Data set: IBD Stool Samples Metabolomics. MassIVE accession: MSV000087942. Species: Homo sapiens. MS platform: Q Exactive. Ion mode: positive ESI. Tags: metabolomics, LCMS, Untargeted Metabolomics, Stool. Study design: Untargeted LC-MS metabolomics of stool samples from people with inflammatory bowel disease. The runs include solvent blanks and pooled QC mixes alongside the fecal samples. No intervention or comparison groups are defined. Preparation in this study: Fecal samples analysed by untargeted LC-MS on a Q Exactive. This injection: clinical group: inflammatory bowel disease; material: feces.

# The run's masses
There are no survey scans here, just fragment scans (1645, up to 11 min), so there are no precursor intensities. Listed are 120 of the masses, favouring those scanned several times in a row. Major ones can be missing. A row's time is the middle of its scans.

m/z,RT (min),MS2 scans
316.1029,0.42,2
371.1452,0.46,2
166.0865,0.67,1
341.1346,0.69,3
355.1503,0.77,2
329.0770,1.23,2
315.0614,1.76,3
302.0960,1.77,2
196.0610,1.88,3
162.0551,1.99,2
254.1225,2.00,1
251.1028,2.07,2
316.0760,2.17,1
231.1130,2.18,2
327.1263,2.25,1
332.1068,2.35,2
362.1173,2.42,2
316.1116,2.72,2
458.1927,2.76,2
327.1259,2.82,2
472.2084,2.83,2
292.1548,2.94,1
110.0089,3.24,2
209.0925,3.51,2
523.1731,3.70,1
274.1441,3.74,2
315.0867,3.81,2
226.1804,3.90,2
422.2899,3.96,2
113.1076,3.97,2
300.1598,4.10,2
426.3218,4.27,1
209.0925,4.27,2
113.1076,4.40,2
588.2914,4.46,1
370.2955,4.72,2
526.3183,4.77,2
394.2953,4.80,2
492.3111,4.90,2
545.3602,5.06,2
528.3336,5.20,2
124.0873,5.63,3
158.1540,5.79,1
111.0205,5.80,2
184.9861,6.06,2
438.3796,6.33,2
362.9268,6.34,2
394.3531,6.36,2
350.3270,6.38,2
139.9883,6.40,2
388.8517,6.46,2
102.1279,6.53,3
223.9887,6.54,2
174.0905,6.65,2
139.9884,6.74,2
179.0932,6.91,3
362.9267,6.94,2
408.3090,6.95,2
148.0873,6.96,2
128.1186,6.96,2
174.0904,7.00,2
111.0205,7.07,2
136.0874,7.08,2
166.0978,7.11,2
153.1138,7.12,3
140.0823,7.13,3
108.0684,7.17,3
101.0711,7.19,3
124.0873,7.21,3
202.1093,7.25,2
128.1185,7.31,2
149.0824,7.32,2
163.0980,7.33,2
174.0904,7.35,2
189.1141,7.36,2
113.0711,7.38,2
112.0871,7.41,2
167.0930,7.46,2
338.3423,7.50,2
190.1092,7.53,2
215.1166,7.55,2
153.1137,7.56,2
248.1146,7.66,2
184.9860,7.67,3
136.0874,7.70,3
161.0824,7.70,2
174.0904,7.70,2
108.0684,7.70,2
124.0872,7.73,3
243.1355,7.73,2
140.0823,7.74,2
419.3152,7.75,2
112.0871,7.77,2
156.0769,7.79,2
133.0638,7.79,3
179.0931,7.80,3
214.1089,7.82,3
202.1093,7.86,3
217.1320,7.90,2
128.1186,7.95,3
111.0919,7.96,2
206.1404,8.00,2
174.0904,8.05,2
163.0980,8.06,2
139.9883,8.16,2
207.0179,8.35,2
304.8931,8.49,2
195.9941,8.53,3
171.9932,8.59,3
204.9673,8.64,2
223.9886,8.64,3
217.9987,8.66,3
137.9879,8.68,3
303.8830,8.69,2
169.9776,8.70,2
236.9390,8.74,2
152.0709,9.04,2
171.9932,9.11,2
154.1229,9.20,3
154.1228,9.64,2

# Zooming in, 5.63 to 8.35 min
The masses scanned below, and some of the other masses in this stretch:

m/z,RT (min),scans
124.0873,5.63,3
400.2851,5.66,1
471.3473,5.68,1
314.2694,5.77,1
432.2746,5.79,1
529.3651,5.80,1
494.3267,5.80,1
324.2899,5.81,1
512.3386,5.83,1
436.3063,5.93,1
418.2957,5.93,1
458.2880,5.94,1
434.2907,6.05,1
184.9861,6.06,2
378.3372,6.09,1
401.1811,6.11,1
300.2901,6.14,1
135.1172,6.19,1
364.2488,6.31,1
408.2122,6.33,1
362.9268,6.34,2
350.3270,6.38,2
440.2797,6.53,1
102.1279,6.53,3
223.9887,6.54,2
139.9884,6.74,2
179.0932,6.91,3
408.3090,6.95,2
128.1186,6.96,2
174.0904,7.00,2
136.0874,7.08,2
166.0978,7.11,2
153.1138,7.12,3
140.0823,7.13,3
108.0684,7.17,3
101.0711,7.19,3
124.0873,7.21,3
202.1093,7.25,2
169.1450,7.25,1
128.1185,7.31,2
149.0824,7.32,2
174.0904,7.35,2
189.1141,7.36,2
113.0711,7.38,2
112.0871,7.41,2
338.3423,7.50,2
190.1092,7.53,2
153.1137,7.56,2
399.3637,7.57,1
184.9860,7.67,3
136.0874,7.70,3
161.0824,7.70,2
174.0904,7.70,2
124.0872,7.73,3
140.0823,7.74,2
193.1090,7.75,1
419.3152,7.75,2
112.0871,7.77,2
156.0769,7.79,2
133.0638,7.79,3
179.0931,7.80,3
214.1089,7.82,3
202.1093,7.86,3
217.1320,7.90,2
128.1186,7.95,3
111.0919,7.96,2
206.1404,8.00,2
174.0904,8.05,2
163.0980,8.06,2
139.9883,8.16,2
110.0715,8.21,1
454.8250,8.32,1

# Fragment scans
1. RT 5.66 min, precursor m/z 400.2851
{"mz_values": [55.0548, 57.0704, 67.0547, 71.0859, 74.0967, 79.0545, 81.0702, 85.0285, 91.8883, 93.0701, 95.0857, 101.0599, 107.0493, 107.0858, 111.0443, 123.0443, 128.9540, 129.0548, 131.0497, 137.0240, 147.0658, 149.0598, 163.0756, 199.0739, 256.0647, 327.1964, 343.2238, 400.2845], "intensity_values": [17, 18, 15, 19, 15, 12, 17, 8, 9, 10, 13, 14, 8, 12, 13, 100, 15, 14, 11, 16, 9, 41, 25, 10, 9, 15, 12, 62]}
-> Likely formula C25H37NO3 ([M+H]+, ion C25H38NO3+). Confidence 0.77.
Fragment ions:
  400.2845 C25H38NO3+ (precursor)
  327.1964 C21H27O3+ loss of C4H11N
  163.0756 C10H11O2+
  149.0598 C9H9O2+
  137.0240 C7H5O3+
  131.0497 C9H7O+
  129.0548 C6H9O3+
  123.0443 C7H7O2+
  111.0443 C6H7O2+
  107.0858 C8H11+
  107.0493 C7H7O+
  101.0599 C5H9O2+
  95.0857 C7H11+
  93.0701 C7H9+
  85.0285 C4H5O2+
  81.0702 C6H9+
  79.0545 C6H7+
  74.0967 C4H12N+
  71.0859 C5H11+
  67.0547 C5H7+
  57.0704 C4H9+
  55.0548 C4H7+

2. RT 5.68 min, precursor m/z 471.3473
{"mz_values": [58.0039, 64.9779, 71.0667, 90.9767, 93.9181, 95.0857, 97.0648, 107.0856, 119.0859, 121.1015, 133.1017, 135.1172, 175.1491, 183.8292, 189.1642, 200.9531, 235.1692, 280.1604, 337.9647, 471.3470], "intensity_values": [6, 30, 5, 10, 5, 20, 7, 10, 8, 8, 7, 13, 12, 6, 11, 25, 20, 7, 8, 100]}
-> Ion formula C30H47O4+; adduct and structure open. Confidence 0.99. Likely class: Prenol lipids.
Fragment ions:
  471.3470 C30H47O4+ (precursor)
  235.1692 C15H23O2+
  189.1642 C14H21+
  175.1491 C13H19+
  135.1172 C10H15+
  133.1017 C10H13+
  121.1015 C9H13+
  119.0859 C9H11+
  107.0856 C8H11+
  97.0648 C6H9O+
  95.0857 C7H11+

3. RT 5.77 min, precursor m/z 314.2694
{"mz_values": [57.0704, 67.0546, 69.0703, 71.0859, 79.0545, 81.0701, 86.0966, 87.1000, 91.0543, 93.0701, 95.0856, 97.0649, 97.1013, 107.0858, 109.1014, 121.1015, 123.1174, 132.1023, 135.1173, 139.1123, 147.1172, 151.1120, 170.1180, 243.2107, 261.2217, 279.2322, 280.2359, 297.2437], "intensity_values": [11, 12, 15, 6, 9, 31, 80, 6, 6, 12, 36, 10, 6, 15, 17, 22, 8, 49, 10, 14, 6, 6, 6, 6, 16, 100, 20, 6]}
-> Ion formula C18H36NO3+; adduct and structure open. Confidence 1.00.
Fragment ions:
  297.2437 C18H33O3+ loss of NH3
  279.2322 C18H31O2+ loss of H2O + NH3
  261.2217 C18H29O+ loss of 2 H2O + NH3
  243.2107 C18H27+
  170.1180 C9H16NO2+ loss of C9H20O
  151.1120 C10H15O+
  147.1172 C11H15+
  139.1123 C9H15O+ loss of C9H21NO2
  135.1173 C10H15+
  123.1174 C9H15+ loss of C9H21NO3
  121.1015 C9H13+
  109.1014 C8H13+
  107.0858 C8H11+
  97.1013 C7H13+
  97.0649 C6H9O+
  95.0856 C7H11+
  93.0701 C7H9+
  91.0543 C7H7+
  81.0701 C6H9+
  79.0545 C6H7+
  71.0859 C5H11+
  69.0703 C5H9+
  67.0546 C5H7+
  57.0704 C4H9+

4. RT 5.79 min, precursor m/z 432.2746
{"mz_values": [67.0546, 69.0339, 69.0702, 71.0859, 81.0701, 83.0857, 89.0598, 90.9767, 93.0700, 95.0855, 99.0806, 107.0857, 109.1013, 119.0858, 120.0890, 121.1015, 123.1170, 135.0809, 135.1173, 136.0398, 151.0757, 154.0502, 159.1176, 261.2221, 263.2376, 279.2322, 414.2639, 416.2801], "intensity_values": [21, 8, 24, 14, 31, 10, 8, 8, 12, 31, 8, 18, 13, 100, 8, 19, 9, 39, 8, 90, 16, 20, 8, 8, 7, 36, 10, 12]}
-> Best ion formula, uncertain: C25H38NO5+. Confidence 0.89.
Fragment ions:
  414.2639 C25H36NO4+ loss of H2O
  279.2322 C18H31O2+ loss of C7H7NO3
  263.2376 C18H31O+ loss of C7H7NO4
  261.2221 C18H29O+ loss of C7H9NO4
  159.1176 C12H15+
  154.0502 C7H8NO3+
  151.0757 C9H11O2+
  136.0398 C7H6NO2+
  135.1173 C10H15+
  135.0809 C9H11O+
  123.1170 C9H15+
  121.1015 C9H13+
  119.0858 C9H11+
  109.1013 C8H13+
  107.0857 C8H11+
  99.0806 C6H11O+
  95.0855 C7H11+
  93.0700 C7H9+
  83.0857 C6H11+
  81.0701 C6H9+
  71.0859 C5H11+
  69.0702 C5H9+
  69.0339 C4H5O+
  67.0546 C5H7+

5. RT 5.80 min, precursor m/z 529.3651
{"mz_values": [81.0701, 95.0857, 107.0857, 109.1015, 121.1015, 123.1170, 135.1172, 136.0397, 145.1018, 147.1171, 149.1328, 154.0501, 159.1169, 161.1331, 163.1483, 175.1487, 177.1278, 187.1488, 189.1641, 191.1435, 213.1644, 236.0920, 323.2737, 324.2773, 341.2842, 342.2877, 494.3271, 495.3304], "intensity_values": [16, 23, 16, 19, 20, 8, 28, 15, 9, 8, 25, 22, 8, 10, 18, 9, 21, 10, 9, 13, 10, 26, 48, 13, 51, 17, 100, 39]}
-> Likely formula C31H45NO5 ([M+NH4]+, ion C31H49N2O5+). Confidence 0.92. Likely class: Steroids and steroid derivatives.
Possible structures for C31H45NO5 [M+NH4]+ (probability):
  CC(CCC(=O)Nc1ccc(O)c(C(=O)O)c1)C1CCC2C3CCC4CC(O)CCC4(C)C3CCC12C (in silico) 15%
  CC(CCC(=O)Nc1ccc(O)c(C(=O)O)c1)C1CCC2C3C(O)CC4CCCCC4(C)C3CCC12C 6%
  other 79%
Fragment ions:
  494.3271 C31H44NO4+ loss of H2O + NH3
  341.2842 C24H37O+ loss of C7H12N2O4
  323.2737 C24H35+
  236.0920 C12H14NO4+
  213.1644 C16H21+
  191.1435 C13H19O+
  189.1641 C14H21+
  187.1488 C14H19+
  177.1278 C12H17O+
  175.1487 C13H19+
  163.1483 C12H19+
  161.1331 C12H17+
  159.1169 C12H15+
  154.0501 C7H8NO3+
  149.1328 C11H17+
  147.1171 C11H15+
  145.1018 C11H13+
  136.0397 C7H6NO2+
  135.1172 C10H15+
  123.1170 C9H15+
  121.1015 C9H13+
  109.1015 C8H13+
  107.0857 C8H11+
  95.0857 C7H11+
  81.0701 C6H9+

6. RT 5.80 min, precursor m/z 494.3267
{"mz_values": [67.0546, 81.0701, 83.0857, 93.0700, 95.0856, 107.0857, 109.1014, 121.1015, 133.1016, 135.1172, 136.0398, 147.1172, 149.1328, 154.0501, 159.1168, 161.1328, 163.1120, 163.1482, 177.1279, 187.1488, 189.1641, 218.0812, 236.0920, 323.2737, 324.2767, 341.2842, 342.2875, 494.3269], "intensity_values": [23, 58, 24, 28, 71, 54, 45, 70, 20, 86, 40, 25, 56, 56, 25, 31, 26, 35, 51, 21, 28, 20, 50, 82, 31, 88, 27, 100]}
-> Elutes with scan 5, and the two masses fit one molecule, C31H45NO5, as [M+NH4]+ there and [M+H-H2O]+ here. That would make the ion C31H44NO4+.
Fragment ions:
  494.3269 C31H44NO4+ (precursor)
  341.2842 C24H37O+ loss of C7H7NO3
  323.2737 C24H35+ loss of C7H9NO4
  189.1641 C14H21+
  187.1488 C14H19+
  177.1279 C12H17O+
  163.1482 C12H19+
  163.1120 C11H15O+
  161.1328 C12H17+
  159.1168 C12H15+
  154.0501 C7H8NO3+
  149.1328 C11H17+
  147.1172 C11H15+
  136.0398 C7H6NO2+
  135.1172 C10H15+
  133.1016 C10H13+
  121.1015 C9H13+
  109.1014 C8H13+
  107.0857 C8H11+
  95.0856 C7H11+
  93.0700 C7H9+
  83.0857 C6H11+
  81.0701 C6H9+

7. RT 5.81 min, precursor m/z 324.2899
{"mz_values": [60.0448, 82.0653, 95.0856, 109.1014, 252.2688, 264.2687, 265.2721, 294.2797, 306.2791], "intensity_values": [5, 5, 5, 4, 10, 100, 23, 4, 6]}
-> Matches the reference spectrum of Cer 18:1;O2/2:0: C20H39NO3, ion [M+H-H2O]+. Compound class: ceramide.
Fragment ions:
  306.2791 C20H36NO+ loss of H2O
  294.2797 C19H36NO+ loss of CH2O
  264.2687 C18H34N+ loss of C2H4O2
  252.2688 C17H34N+ loss of C3H4O2
  109.1014 C8H13+
  95.0856 C7H11+
  60.0448 C2H6NO+

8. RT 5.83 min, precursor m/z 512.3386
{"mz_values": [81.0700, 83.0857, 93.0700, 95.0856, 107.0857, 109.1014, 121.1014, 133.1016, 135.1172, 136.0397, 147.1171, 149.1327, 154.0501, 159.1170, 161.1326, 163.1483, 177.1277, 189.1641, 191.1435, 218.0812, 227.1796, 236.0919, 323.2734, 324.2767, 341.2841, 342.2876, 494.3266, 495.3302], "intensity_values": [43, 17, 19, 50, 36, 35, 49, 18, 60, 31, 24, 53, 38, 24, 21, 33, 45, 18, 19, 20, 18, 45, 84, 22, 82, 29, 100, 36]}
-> Comes out with scan 5, and the two masses fit one molecule, C31H45NO5, as [M+NH4]+ there and [M+H]+ here. That would make the ion C31H46NO5+.
Possible structures for C31H45NO5 [M+H]+ (probability):
  CC(CCC(=O)Nc1ccc(O)c(C(=O)O)c1)C1CCC2C3CCC4CC(O)CCC4(C)C3CCC12C (in silico) 20%
  CC(CCC(=O)Nc1ccc(O)c(C(=O)O)c1)C1CCC2C3C(O)CC4CCCCC4(C)C3CCC12C 5%
  other 75%
Fragment ions:
  494.3266 C31H44NO4+ loss of H2O
  341.2841 C24H37O+ loss of C7H9NO4
  323.2734 C24H35+ loss of C7H11NO5
  236.0919 C12H14NO4+
  227.1796 C17H23+
  218.0812 C12H12NO3+
  191.1435 C13H19O+
  189.1641 C14H21+
  177.1277 C12H17O+
  163.1483 C12H19+
  161.1326 C12H17+
  159.1170 C12H15+
  154.0501 C7H8NO3+
  149.1327 C11H17+
  147.1171 C11H15+
  136.0397 C7H6NO2+
  135.1172 C10H15+
  133.1016 C10H13+
  121.1014 C9H13+
  109.1014 C8H13+
  107.0857 C8H11+
  95.0856 C7H11+
  93.0700 C7H9+
  83.0857 C6H11+
  81.0700 C6H9+

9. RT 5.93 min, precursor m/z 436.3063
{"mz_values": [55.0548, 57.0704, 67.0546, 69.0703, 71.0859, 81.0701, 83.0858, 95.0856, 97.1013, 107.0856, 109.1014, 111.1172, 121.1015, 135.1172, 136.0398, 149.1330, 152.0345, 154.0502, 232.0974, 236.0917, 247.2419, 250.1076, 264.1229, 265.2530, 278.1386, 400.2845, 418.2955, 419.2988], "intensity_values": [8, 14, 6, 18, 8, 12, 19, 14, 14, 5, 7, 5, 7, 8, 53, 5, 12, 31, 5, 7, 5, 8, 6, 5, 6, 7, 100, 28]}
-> Ion formula C25H42NO5+; adduct and structure open. Confidence 1.00. Likely class: Benzene and substituted derivatives.
Fragment ions:
  418.2955 C25H40NO4+ loss of H2O
  400.2845 C25H38NO3+ loss of 2 H2O
  278.1386 C15H20NO4+ loss of C10H22O
  265.2530 C18H33O+ loss of C7H9NO4
  264.1229 C14H18NO4+ loss of C11H24O
  250.1076 C13H16NO4+ loss of C12H26O
  247.2419 C18H31+ loss of C7H11NO5
  236.0917 C12H14NO4+
  232.0974 C13H14NO3+
  154.0502 C7H8NO3+
  152.0345 C7H6NO3+
  149.1330 C11H17+
  136.0398 C7H6NO2+
  135.1172 C10H15+
  121.1015 C9H13+
  111.1172 C8H15+
  109.1014 C8H13+
  107.0856 C8H11+
  97.1013 C7H13+
  95.0856 C7H11+
  83.0858 C6H11+
  81.0701 C6H9+
  71.0859 C5H11+
  69.0703 C5H9+
  67.0546 C5H7+
  57.0704 C4H9+
  55.0548 C4H7+

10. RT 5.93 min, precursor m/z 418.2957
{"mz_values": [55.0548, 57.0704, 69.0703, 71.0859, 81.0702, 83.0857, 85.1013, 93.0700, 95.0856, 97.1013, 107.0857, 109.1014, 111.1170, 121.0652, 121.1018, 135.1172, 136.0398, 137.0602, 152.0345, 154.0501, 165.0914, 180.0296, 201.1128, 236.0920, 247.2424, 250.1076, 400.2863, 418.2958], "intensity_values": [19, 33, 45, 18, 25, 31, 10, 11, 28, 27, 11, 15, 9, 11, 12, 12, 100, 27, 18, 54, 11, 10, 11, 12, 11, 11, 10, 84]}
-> Ion formula C25H40NO4+; adduct and structure open. Confidence 1.00. Likely class: Benzene and substituted derivatives.
Fragment ions:
  418.2958 C25H40NO4+ (precursor)
  400.2863 C25H38NO3+ loss of H2O
  250.1076 C13H16NO4+ loss of C12H24
  247.2424 C18H31+ loss of C7H9NO4
  236.0920 C12H14NO4+ loss of C13H26
  201.1128 C10H17O4+
  180.0296 C8H6NO4+
  165.0914 C10H13O2+
  154.0501 C7H8NO3+
  152.0345 C7H6NO3+
  137.0602 C8H9O2+
  136.0398 C7H6NO2+
  135.1172 C10H15+
  121.1018 C9H13+
  121.0652 C8H9O+
  111.1170 C8H15+
  109.1014 C8H13+
  107.0857 C8H11+
  97.1013 C7H13+
  95.0856 C7H11+
  93.0700 C7H9+
  85.1013 C6H13+
  83.0857 C6H11+
  81.0702 C6H9+
  71.0859 C5H11+
  69.0703 C5H9+
  57.0704 C4H9+
  55.0548 C4H7+

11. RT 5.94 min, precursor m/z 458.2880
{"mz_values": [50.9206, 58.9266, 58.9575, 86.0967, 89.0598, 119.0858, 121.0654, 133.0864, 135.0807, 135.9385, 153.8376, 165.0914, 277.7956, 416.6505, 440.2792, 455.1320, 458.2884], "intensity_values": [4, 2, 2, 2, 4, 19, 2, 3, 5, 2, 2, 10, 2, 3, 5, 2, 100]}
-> Likely formula C25H41NO5 ([M+Na]+, ion C25H41NNaO5+). Confidence 0.93. Likely class: Benzene and substituted derivatives. Another ion of the same compound would help confirm this.
Fragment ions:
  458.2884 C25H41NNaO5+ (precursor)
  440.2792 C25H39NNaO4+ loss of H2O
  165.0914 C10H13O2+
  135.0807 C9H11O+
  121.0654 C8H9O+
  119.0858 C9H11+
  86.0967 C5H12N+

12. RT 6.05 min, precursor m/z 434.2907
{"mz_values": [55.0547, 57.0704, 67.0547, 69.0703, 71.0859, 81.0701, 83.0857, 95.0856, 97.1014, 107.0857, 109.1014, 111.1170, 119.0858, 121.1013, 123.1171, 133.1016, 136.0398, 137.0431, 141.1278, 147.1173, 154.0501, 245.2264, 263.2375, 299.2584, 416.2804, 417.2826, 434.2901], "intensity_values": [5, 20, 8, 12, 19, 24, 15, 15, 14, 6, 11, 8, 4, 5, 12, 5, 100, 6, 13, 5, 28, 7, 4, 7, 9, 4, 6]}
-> Ion formula C25H40NO5+; adduct and structure open. Confidence 1.00. Likely class: Benzene and substituted derivatives.
Fragment ions:
  434.2901 C25H40NO5+ (precursor)
  416.2804 C25H38NO4+ loss of H2O
  299.2584 C18H35O3+ loss of C7H5NO2
  263.2375 C18H31O+ loss of C7H9NO4
  245.2264 C18H29+ loss of C7H11NO5
  154.0501 C7H8NO3+
  147.1173 C11H15+
  141.1278 C9H17O+
  136.0398 C7H6NO2+
  133.1016 C10H13+
  123.1171 C9H15+
  121.1013 C9H13+
  119.0858 C9H11+
  111.1170 C8H15+
  109.1014 C8H13+
  107.0857 C8H11+
  97.1014 C7H13+
  95.0856 C7H11+
  83.0857 C6H11+
  81.0701 C6H9+
  71.0859 C5H11+
  69.0703 C5H9+
  67.0547 C5H7+
  57.0704 C4H9+
  55.0547 C4H7+

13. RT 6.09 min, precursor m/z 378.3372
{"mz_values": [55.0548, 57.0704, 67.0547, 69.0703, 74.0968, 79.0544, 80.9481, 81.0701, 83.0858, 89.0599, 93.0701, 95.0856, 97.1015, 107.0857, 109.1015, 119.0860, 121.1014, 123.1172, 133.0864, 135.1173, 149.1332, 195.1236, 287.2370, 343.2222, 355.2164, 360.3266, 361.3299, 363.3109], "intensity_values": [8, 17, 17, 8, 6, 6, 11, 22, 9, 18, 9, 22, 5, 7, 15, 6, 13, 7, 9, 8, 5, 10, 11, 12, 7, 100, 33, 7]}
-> Ion formula C24H44NO2+; adduct and structure open. Confidence 1.00.
Fragment ions:
  360.3266 C24H42NO+ loss of H2O
  149.1332 C11H17+
  135.1173 C10H15+
  123.1172 C9H15+
  121.1014 C9H13+
  119.0860 C9H11+
  109.1015 C8H13+
  107.0857 C8H11+
  97.1015 C7H13+
  95.0856 C7H11+
  93.0701 C7H9+
  83.0858 C6H11+
  81.0701 C6H9+
  79.0544 C6H7+
  69.0703 C5H9+
  67.0547 C5H7+
  57.0704 C4H9+
  55.0548 C4H7+

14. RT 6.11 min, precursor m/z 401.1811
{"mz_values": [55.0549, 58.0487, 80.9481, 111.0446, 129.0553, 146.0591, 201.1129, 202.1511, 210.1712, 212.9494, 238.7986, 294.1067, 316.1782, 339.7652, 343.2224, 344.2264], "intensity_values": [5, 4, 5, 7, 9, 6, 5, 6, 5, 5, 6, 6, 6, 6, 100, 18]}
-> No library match. Formula: undetermined. Fragments with one fitting formula: 129.0553 C6H9O3+, 111.0446 C6H7O2+.

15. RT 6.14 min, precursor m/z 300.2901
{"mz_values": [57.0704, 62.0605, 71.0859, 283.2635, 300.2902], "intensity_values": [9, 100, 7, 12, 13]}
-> [M+H]+ of Palmitoylethanolamide (C18H37NO2); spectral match. C(CCCCCCCCCCC)CCCC(=O)NCCO Shorthand NAE 16:0. Chain isomers are possible. (Carboximidic acids and derivatives).
Fragment ions:
  300.2902 C18H38NO2+ (precursor)
  283.2635 C18H35O2+ loss of NH3
  71.0859 C5H11+
  62.0605 C2H8NO+
  57.0704 C4H9+

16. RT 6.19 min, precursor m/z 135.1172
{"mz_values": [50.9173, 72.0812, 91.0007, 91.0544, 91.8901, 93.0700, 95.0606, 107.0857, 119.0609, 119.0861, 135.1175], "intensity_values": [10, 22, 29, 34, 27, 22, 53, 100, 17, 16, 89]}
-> Ion formula C10H15+; adduct and structure open. Confidence 1.00.
Possible structures for C10H16O [M+H-H2O]+ (probability):
  Carveol, C=C(C)C1CC=C(C)C(O)C1 23%
  Pinocarveol, C=C1C(O)CC2CC1C2(C)C 4%
  C=C(C)C1CCC(C)=CC1O 3%
  Myrtenol, CC1(C)C2CC=C(CO)C1C2 3%
  other 67%
Fragment ions:
  135.1175 C10H15+ (precursor)
  119.0861 C9H11+ loss of CH4
  107.0857 C8H11+ loss of C2H4
  93.0700 C7H9+ loss of C3H6
  91.0544 C7H7+ loss of C3H8

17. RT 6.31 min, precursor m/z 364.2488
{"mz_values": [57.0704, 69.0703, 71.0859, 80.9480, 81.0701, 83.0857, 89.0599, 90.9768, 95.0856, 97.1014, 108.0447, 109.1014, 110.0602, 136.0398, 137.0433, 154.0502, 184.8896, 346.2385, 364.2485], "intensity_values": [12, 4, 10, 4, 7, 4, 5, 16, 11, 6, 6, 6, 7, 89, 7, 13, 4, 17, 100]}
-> Ion formula C21H34NO4+; adduct and structure open. Confidence 1.00. Likely class: Benzene and substituted derivatives.
Fragment ions:
  364.2485 C21H34NO4+ (precursor)
  346.2385 C21H32NO3+ loss of H2O
  154.0502 C7H8NO3+
  136.0398 C7H6NO2+
  110.0602 C6H8NO+
  109.1014 C8H13+
  108.0447 C6H6NO+
  97.1014 C7H13+
  95.0856 C7H11+
  83.0857 C6H11+
  81.0701 C6H9+
  71.0859 C5H11+
  69.0703 C5H9+
  57.0704 C4H9+

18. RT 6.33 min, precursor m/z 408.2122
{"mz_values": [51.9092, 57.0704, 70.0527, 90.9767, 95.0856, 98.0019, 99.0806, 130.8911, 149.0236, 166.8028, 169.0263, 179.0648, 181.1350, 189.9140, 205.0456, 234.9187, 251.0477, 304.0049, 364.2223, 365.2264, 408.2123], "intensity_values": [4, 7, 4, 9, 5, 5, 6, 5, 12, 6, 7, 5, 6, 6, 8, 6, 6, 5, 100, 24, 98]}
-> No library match. Formula: undetermined. Mass differences fit CO2 to 364.2223. Fragments with one fitting formula: 99.0806 C6H11O+, 57.0704 C4H9+.

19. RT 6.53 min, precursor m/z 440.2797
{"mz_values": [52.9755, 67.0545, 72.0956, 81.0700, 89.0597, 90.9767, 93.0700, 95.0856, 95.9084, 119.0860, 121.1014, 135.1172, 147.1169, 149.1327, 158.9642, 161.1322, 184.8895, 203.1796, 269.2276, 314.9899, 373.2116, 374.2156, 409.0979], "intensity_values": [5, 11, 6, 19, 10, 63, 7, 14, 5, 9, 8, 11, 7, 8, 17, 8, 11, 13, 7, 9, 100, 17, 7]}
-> Best ion formula, uncertain: C27H38NO4+. Another ion of the same compound would help confirm this. Much of the strong signal is not assigned to this ion.

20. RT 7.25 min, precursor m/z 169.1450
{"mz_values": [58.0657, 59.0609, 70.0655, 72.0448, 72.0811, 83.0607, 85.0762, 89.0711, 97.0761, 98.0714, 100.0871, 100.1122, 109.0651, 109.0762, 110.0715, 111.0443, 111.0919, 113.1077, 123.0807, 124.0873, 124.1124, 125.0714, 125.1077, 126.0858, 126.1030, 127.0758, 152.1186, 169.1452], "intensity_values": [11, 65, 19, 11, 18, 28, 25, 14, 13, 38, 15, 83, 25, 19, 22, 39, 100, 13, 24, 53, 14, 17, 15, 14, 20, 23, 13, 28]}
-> Likely formula C8H16N4 ([M+H]+, ion C8H17N4+). Confidence 0.80.
Fragment ions:
  169.1452 C8H17N4+ (precursor)
  152.1186 C8H14N3+ loss of NH3
  126.1030 C6H12N3+ loss of C2H5N
  125.1077 C7H13N2+ loss of CH4N2
  124.0873 C6H10N3+ loss of C2H7N
  113.1077 C6H13N2+ loss of C2H4N2
  111.0919 C6H11N2+ loss of C2H6N2
  110.0715 C5H8N3+ loss of C3H9N
  109.0762 C6H9N2+ loss of C2H8N2
  100.1122 C6H14N+ loss of C2H3N3
  100.0871 C4H10N3+ loss of C4H7N
  98.0714 C4H8N3+ loss of C4H9N
  97.0761 C5H9N2+ loss of C3H8N2
  85.0762 C4H9N2+ loss of C4H8N2
  83.0607 C4H7N2+ loss of C4H10N2
  72.0811 C4H10N+ loss of C4H7N3
  70.0655 C4H8N+ loss of C4H9N3
  59.0609 C2H7N2+ loss of C6H10N2
  58.0657 C3H8N+ loss of C5H9N3

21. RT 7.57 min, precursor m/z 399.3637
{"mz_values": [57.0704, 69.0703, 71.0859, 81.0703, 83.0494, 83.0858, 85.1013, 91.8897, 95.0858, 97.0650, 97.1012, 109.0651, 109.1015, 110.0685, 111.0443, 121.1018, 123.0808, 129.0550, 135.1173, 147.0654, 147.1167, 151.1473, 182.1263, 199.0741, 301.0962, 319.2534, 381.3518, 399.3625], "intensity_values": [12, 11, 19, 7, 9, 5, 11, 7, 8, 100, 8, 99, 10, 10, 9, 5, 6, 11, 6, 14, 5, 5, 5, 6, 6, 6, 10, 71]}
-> Tentatively campest-4-en-3-one, CC(C)C(C)CCC(C)C1CCC2C3CCC4=CC(=O)CCC4(C)C3CCC12C (C28H46O, [M+H]+). Confidence 0.65. Likely class: Steroids and steroid derivatives.
Possible structures for C28H46O [M+H]+ (probability):
  campest-4-en-3-one, CC(C)C(C)CCC(C)C1CCC2C3CCC4=CC(=O)CCC4(C)C3CCC12C 65%
  CCC(C)CCCC(C)C1CCC2C3CCC4=CC(=O)CCC4(C)C3CCC12C 3%
  other 32%
Fragment ions:
  399.3625 C28H47O+ (precursor)
  381.3518 C28H45+ loss of H2O
  147.1167 C11H15+
  135.1173 C10H15+
  123.0808 C8H11O+
  121.1018 C9H13+
  109.1015 C8H13+
  109.0651 C7H9O+
  97.1012 C7H13+
  97.0650 C6H9O+
  95.0858 C7H11+
  85.1013 C6H13+
  83.0858 C6H11+
  83.0494 C5H7O+
  81.0703 C6H9+
  71.0859 C5H11+
  69.0703 C5H9+
  57.0704 C4H9+

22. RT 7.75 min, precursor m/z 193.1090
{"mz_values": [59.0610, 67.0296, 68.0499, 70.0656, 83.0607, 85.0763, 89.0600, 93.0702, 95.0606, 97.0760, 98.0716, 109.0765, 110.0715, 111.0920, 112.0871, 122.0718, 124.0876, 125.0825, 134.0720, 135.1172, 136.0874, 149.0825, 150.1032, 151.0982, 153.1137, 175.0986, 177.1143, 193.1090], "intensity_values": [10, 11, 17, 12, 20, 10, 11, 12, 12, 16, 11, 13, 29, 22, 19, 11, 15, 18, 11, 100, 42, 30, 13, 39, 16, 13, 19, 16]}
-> Best ion formula, uncertain: C9H13N4O+. Another ion of the same compound would help confirm this. Confidence 0.79.
Fragment ions:
  193.1090 C9H13N4O+ (precursor)
  175.0986 C9H11N4+ loss of H2O
  151.0982 C7H11N4+ loss of C2H2O
  150.1032 C8H12N3+ loss of HNCO
  149.0825 C7H9N4+ loss of C2H4O
  136.0874 C7H10N3+ loss of C2H3NO
  134.0720 C7H8N3+ loss of C2H5NO
  125.0825 C5H9N4+ loss of C4H4O
  124.0876 C6H10N3+ loss of C3H3NO
  122.0718 C6H8N3+ loss of C3H5NO
  112.0871 C5H10N3+ loss of C4H3NO
  111.0920 C6H11N2+ loss of C3H2N2O
  110.0715 C5H8N3+ loss of C4H5NO
  109.0765 C6H9N2+ loss of C3H4N2O
  98.0716 C4H8N3+ loss of C5H5NO
  97.0760 C5H9N2+ loss of C4H4N2O
  95.0606 C5H7N2+ loss of C4H6N2O
  93.0702 C7H9+ loss of C2H4N4O
  85.0763 C4H9N2+ loss of C5H4N2O
  83.0607 C4H7N2+ loss of C5H6N2O
  70.0656 C4H8N+ loss of C5H5N3O
  68.0499 C4H6N+ loss of C5H7N3O
  67.0296 C3H3N2+ loss of C6H10N2O
  59.0610 C2H7N2+ loss of C7H6N2O

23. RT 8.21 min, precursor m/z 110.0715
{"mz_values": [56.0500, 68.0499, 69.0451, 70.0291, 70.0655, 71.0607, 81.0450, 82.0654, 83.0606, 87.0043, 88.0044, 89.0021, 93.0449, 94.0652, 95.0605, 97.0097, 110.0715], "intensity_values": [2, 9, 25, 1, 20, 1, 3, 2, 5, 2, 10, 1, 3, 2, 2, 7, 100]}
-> Ion formula C5H8N3+; adduct and structure open. Confidence 1.00.
Fragment ions:
  110.0715 C5H8N3+ (precursor)
  93.0449 C5H5N2+ loss of NH3
  83.0606 C4H7N2+ loss of HCN
  81.0450 C4H5N2+ loss of CH3N
  71.0607 C3H7N2+ loss of C2HN
  70.0655 C4H8N+ loss of CN2
  69.0451 C3H5N2+ loss of C2H3N
  68.0499 C4H6N+ loss of CH2N2
  56.0500 C3H6N+ loss of C2H2N2

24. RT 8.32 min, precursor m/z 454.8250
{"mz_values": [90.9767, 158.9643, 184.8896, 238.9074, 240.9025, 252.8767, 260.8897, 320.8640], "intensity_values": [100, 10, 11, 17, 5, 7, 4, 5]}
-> Likely inorganic or metal-containing ion. Confidence 0.80.

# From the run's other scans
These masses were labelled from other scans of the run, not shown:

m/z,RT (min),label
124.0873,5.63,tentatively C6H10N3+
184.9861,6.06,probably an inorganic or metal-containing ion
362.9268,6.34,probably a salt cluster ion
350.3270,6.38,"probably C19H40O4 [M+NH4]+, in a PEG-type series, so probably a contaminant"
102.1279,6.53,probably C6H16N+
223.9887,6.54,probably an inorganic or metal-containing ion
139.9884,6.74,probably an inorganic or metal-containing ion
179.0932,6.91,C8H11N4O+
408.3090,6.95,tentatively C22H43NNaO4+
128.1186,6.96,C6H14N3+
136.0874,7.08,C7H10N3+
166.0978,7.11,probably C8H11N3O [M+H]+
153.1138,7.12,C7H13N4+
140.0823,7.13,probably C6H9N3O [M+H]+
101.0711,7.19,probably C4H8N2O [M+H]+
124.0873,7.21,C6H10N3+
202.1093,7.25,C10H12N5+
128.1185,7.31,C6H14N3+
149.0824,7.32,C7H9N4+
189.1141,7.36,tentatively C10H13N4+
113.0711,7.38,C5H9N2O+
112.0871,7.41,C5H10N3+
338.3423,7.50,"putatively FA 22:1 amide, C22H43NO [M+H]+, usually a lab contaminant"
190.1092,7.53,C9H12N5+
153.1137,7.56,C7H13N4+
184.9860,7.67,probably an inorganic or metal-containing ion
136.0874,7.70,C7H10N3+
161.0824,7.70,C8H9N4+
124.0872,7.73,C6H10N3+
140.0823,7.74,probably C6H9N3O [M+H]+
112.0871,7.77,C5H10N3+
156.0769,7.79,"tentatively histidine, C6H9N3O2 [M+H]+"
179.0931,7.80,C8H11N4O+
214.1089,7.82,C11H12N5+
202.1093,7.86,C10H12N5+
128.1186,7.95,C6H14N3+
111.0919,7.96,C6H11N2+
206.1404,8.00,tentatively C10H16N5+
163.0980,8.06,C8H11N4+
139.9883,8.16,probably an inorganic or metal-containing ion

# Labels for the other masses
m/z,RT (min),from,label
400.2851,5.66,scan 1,probably C25H37NO3 [M+H]+
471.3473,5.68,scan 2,C30H47O4+
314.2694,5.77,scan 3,C18H36NO3+
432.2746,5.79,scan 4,tentatively C25H38NO5+
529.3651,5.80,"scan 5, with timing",probably [M+NH4]+ of the molecule that gives 512.3386 (C31H45NO5)
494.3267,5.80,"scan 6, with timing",probably [M+H-H2O]+ of the molecule that gives 512.3386 (C31H45NO5)
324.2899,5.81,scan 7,"putatively Cer 18:1;O2/2:0, C20H39NO3 [M+H-H2O]+"
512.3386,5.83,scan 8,probably C31H45NO5 [M+H]+
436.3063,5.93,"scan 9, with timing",probably [M+H]+ of the molecule that gives 458.2880 (C25H41NO5)
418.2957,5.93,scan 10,C25H40NO4+
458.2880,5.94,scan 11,probably C25H41NO5 [M+Na]+
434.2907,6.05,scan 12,C25H40NO5+
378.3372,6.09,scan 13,C24H44NO2+
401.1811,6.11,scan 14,unknown
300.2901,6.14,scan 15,"putatively Palmitoylethanolamide or an isomer, C18H37NO2 [M+H]+"
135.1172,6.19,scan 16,C10H15+
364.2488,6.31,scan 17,C21H34NO4+
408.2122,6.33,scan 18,unknown
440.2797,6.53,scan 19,tentatively C27H38NO4+ (the spectrum may be mixed)
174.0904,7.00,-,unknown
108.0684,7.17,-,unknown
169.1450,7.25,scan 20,probably C8H16N4 [M+H]+
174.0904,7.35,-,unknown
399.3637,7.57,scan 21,"tentatively campest-4-en-3-one, C28H46O [M+H]+"
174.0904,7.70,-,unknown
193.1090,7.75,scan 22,tentatively C9H13N4O+
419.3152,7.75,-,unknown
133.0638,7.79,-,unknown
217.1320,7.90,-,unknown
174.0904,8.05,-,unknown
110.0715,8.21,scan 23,C5H8N3+
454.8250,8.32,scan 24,probably an inorganic or metal-containing ion

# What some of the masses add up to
- At 5.83 min, 3 masses probably come from one molecule, C31H45NO5: 512.3386 [M+H]+, 529.3651 [M+NH4]+ and 494.3267 [M+H-H2O]+.
- At 5.94 min, 2 masses probably come from one molecule, C25H41NO5: 458.2880 [M+Na]+ and 436.3063 [M+H]+.